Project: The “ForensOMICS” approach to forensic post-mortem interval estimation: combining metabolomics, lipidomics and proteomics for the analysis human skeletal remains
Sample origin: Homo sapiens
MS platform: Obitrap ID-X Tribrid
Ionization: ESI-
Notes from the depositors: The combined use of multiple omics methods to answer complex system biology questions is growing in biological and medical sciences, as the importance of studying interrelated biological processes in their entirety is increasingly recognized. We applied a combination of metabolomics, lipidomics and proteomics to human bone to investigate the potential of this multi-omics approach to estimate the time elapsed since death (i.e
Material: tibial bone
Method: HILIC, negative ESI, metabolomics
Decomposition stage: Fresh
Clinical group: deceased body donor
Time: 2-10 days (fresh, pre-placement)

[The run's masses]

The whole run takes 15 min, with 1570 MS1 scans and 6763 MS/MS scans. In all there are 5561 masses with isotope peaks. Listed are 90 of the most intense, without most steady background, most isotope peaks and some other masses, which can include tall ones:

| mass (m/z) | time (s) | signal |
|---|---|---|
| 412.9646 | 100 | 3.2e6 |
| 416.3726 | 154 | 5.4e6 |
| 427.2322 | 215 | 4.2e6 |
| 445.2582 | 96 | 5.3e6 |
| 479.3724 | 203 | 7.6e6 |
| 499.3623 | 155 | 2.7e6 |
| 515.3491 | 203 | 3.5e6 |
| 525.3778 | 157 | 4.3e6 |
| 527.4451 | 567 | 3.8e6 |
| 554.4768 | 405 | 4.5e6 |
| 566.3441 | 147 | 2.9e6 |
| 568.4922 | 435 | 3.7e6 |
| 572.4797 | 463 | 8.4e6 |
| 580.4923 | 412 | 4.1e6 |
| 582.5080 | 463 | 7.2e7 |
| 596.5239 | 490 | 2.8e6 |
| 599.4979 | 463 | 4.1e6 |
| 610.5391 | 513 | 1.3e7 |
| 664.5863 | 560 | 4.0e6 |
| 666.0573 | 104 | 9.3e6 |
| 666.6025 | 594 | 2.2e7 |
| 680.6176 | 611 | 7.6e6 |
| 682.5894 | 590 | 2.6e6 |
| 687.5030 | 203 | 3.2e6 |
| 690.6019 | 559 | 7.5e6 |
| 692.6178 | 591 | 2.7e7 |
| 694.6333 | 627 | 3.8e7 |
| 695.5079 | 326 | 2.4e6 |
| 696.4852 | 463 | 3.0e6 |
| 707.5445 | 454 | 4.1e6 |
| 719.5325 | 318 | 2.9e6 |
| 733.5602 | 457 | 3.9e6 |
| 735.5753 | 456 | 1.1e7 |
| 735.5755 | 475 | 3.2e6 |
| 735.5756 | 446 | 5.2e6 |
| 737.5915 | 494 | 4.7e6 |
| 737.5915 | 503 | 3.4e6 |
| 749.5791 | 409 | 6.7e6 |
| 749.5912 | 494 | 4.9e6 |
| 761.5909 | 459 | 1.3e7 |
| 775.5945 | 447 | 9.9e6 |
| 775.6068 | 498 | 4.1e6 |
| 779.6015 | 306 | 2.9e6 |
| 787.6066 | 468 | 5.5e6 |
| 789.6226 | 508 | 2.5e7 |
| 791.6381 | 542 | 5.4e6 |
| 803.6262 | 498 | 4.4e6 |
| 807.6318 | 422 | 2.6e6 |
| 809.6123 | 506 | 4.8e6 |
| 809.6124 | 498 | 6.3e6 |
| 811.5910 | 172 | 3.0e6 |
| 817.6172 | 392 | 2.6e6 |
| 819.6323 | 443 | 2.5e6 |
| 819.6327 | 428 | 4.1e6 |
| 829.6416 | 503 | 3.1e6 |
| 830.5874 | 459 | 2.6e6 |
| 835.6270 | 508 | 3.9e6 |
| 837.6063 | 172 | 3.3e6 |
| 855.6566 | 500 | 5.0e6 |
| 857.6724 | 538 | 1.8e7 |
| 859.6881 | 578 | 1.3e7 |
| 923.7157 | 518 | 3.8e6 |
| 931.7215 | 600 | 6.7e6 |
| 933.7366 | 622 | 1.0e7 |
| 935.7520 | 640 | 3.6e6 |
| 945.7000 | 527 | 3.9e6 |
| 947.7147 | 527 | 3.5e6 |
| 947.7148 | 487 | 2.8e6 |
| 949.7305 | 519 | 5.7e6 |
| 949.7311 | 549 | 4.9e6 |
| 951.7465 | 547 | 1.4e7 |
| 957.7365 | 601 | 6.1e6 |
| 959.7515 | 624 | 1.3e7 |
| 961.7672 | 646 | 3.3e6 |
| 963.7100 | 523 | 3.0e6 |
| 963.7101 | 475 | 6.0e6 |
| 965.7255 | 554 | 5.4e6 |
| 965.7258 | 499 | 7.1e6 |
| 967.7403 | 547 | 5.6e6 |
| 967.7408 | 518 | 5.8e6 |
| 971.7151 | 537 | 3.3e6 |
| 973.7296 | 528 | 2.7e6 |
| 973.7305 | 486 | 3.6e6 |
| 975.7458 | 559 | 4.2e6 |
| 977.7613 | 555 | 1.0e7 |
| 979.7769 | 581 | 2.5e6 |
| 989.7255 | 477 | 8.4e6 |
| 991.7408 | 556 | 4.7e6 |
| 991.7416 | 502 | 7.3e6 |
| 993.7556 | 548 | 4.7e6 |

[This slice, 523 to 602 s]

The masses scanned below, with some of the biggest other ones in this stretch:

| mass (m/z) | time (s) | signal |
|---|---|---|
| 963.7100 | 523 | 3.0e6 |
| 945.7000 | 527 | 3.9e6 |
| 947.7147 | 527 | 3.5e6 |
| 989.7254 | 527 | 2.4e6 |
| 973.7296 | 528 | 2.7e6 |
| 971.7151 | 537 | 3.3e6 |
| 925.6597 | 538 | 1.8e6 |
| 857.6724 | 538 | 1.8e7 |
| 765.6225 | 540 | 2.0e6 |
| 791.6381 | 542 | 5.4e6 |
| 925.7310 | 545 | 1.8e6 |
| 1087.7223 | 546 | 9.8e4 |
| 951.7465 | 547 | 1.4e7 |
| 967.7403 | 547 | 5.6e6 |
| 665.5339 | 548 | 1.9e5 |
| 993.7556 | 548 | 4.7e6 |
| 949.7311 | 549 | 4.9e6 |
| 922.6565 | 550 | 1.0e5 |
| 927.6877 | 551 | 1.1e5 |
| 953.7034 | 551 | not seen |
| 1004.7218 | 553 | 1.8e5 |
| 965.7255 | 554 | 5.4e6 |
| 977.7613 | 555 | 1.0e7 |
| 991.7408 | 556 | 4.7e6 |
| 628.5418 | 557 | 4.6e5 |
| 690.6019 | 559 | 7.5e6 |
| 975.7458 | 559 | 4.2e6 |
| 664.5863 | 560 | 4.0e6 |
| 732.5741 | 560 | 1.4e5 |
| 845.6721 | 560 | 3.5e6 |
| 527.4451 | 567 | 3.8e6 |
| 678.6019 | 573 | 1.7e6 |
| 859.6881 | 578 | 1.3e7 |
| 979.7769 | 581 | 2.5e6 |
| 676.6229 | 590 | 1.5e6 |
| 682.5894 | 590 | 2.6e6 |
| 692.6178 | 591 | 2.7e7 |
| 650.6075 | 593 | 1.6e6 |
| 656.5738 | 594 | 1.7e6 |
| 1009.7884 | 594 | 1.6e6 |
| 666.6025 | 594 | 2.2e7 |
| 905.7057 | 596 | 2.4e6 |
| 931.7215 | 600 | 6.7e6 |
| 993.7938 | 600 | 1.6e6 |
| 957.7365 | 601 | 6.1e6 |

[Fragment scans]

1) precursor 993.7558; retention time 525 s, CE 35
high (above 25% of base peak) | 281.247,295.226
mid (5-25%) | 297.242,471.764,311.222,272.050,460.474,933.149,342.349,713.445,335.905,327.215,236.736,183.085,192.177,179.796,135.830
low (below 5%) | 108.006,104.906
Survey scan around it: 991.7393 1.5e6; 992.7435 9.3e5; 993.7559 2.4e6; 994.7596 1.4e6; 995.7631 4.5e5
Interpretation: Ion formula probably C65H101O7-. This ion alone may not settle the call. (p = 0.67).
Annotated peaks: 183.085 C6H15O6-; 281.247 C18H33O2-; 295.226 C18H31O3-; 297.242 C18H33O3-; 311.222 C18H31O4-; 327.215 C18H31O5-; 713.445 C45H61O7-

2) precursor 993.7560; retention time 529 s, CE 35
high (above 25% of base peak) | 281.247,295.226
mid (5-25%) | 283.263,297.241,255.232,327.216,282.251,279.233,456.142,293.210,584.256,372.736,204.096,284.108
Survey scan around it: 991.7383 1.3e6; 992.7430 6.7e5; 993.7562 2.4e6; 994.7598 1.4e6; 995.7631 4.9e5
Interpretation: Ion formula probably C65H101O7-. This ion alone may not settle the call. (p = 0.56).
Annotated peaks: 255.232 C16H31O2-; 279.233 C18H31O2-; 281.247 C18H33O2-; 283.263 C18H35O2-; 293.210 C18H29O3-; 295.226 C18H31O3-; 297.241 C18H33O3-; 327.216 C18H31O5-

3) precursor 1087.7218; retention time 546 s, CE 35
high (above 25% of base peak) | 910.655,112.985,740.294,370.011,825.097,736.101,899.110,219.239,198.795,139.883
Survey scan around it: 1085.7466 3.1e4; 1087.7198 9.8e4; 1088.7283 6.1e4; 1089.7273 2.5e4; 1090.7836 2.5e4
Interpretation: Composition C60H102F3O13-; not identified further. This ion alone may not settle the call. Much of the strong signal is not assigned to this ion.

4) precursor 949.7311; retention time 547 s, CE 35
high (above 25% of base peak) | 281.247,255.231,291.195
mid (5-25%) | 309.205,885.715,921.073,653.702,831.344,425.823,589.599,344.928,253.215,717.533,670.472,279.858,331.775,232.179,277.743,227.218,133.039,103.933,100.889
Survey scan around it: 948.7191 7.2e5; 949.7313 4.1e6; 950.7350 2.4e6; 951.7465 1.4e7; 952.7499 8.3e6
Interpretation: Ion formula probably C63H97O6-.
Annotated peaks: 253.215 C16H29O2-; 255.231 C16H31O2-; 281.247 C18H33O2-; 291.195 C18H27O3-; 309.205 C18H29O4-; 885.715 C62H93O3- loss of CH2O2 + H2O

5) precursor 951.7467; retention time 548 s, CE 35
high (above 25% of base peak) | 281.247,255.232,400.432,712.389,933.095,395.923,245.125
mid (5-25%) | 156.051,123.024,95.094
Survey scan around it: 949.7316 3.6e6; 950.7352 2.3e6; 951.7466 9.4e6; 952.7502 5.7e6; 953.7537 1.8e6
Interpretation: Ion formula probably C56H101O11-.

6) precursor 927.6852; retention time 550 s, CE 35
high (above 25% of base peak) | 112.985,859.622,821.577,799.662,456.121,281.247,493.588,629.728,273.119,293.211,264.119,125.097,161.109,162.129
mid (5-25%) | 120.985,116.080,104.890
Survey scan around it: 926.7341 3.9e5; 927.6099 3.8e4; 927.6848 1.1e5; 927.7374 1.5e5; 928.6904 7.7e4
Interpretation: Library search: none. Formula: undetermined. Mass differences fit C5H8 to 859.622. The spectrum may be mixed.

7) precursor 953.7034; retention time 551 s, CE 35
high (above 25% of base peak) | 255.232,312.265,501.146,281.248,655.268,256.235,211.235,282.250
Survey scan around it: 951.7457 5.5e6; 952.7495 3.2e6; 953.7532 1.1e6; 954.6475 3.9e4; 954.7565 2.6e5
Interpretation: Ion formula probably C58H97O10-. This ion alone may not settle the call.

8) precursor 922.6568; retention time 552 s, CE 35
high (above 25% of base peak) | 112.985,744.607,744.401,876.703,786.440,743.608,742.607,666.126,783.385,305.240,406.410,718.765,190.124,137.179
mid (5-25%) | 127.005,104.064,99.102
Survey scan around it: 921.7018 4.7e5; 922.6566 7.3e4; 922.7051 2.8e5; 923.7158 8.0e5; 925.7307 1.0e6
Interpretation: Ion formula probably C52H93NO10P-. A better scan would help confirm this. Much of the strong signal is not assigned to this ion. The spectrum may be mixed.

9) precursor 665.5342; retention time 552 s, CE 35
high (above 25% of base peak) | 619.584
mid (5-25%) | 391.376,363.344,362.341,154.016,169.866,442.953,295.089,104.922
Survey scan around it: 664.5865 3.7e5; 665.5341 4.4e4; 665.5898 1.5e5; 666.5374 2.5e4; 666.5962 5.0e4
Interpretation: Ion formula probably C38H72F3O5-. This ion alone may not settle the call. Much of the strong signal is not assigned to this ion. The spectrum may be mixed.

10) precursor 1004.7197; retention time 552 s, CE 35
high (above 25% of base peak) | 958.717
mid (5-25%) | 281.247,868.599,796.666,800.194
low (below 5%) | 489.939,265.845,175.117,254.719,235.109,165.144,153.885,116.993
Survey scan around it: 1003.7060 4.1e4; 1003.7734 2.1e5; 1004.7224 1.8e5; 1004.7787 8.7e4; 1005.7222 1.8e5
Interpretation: Ion formula probably C54H102NO15-. (p = 0.67).
Annotated peaks: 281.247 C18H33O2-; 796.666 C47H90NO8-; 868.599 C44H86NO15-; 958.717 C53H100NO13- loss of CH2O2

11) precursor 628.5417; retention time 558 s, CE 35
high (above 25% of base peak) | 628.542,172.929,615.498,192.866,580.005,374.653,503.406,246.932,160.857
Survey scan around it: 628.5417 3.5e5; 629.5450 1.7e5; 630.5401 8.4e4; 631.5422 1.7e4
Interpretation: Likely inorganic or metal-containing ion. (p = 0.65)

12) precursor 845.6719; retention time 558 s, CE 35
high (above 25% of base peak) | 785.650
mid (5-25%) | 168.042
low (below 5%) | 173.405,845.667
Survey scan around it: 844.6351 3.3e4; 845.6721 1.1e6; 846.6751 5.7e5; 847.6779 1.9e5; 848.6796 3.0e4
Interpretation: C47H94N2O8P-; most likely C46H93N2O6P as [M+HCOO]-. No structure assigned. (p = 0.91). Class: Sphingolipids.
Annotated peaks: 168.042 C4H11NO4P-; 785.650 C45H90N2O6P- loss of C2H4O2; 845.667 C47H94N2O8P- (precursor)

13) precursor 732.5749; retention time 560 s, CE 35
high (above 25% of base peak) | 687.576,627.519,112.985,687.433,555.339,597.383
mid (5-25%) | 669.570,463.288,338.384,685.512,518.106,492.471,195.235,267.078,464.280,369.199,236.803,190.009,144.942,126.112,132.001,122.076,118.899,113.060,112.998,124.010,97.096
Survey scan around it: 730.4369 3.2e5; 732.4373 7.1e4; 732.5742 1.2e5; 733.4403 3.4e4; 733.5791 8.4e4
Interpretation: Ion formula probably C42H79NNaO7-. This ion alone may not settle the call. (p = 0.52).
Annotated peaks: 112.985 C2H2NaO4-; 113.060 C6H9O2-; 492.471 C30H63NNaO2-; 669.570 C40H77O7- loss of C2H2NNa

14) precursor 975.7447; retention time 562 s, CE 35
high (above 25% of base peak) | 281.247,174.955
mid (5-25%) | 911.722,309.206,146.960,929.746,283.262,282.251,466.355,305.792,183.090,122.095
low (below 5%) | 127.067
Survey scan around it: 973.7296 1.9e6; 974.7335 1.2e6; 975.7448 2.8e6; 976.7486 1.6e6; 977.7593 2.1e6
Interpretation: Ion formula probably C58H101O11-. What was isolated is the M+2 isotope of that ion. (p = 0.75)

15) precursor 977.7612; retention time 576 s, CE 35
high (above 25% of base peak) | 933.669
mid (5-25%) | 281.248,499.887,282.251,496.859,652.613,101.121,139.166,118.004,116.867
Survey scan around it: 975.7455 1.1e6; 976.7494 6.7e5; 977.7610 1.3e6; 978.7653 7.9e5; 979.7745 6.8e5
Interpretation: Ion formula probably C65H101O6-. A better scan would help confirm this. Much of the strong signal is not assigned to this ion.

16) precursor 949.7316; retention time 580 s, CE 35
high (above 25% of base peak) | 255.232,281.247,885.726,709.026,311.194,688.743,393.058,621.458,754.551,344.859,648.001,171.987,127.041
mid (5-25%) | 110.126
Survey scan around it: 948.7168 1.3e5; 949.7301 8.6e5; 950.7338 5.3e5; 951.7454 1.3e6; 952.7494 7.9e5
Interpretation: Ion formula probably C56H101O11-.
Annotated peaks: 255.232 C16H31O2-; 281.247 C18H33O2-; 621.458 C33H65O10-

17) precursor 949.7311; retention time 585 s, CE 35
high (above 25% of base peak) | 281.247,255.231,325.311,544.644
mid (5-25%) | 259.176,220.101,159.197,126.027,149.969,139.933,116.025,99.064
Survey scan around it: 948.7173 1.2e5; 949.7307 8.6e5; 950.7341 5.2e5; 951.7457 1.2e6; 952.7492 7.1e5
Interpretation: Ion formula probably C56H101O11-.
Annotated peaks: 255.231 C16H31O2-; 281.247 C18H33O2-; 325.311 C21H41O2-

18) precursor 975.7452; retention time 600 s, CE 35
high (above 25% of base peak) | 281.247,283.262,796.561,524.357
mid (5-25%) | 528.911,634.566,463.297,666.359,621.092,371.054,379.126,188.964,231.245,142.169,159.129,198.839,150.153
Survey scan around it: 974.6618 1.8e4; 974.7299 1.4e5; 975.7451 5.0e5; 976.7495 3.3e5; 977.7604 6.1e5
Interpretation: Ion formula probably C65H99O6-. A better scan would help confirm this. Much of the strong signal is not assigned to this ion.

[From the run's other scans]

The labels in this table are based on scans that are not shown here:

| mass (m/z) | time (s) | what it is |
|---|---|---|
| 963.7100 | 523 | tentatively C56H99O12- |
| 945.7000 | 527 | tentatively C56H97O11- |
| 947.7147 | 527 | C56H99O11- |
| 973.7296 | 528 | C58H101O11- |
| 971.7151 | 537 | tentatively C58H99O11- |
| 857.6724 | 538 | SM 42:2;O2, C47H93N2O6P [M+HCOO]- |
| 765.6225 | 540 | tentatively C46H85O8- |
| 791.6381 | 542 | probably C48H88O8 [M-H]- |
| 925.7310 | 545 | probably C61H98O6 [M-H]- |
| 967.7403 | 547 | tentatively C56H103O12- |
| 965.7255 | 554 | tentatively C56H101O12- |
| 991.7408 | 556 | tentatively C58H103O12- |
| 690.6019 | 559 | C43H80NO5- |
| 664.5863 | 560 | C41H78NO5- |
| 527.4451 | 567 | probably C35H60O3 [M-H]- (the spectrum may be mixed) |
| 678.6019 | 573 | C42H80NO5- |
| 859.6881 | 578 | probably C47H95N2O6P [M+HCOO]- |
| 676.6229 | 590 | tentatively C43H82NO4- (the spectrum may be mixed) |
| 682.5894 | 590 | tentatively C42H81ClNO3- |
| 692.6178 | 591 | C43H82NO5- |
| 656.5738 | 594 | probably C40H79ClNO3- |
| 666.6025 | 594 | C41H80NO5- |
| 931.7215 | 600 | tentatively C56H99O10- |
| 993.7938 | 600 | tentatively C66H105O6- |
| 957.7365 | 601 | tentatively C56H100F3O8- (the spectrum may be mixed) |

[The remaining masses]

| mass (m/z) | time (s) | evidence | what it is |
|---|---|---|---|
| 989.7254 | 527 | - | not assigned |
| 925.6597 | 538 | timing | probably [M+HCOO+HCOONa]- of the molecule that gives 857.6724 (SM 42:2;O2) |
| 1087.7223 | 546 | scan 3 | probably C60H102F3O13- (the spectrum may be mixed) |
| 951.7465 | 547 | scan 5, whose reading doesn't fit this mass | not assigned |
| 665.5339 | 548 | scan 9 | tentatively C38H72F3O5- (the spectrum may be mixed) |
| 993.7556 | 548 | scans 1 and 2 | tentatively C65H101O7- |
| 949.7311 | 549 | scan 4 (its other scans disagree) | tentatively C63H97O6- |
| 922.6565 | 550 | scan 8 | tentatively C52H93NO10P- (the spectrum may be mixed) |
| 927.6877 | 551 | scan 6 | not assigned |
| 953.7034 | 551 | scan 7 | tentatively C58H97O10- (not in the survey scan, so doubtful) |
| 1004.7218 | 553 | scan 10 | tentatively C54H102NO15- |
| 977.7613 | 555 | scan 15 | tentatively C65H101O6- (the spectrum may be mixed) |
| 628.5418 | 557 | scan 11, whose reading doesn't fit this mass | not assigned |
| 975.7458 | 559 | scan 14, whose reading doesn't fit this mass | not assigned |
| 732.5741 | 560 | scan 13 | tentatively C42H79NNaO7- |
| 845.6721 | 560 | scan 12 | probably C46H93N2O6P [M+HCOO]- |
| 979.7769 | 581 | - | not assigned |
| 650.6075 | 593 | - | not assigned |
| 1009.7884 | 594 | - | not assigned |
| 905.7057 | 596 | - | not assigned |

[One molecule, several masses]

- At 538 s, 2 masses probably come from one molecule, SM 42:2;O2 (C47H93N2O6P): 857.6724 [M+HCOO]- and 925.6597 [M+HCOO+HCOONa]-.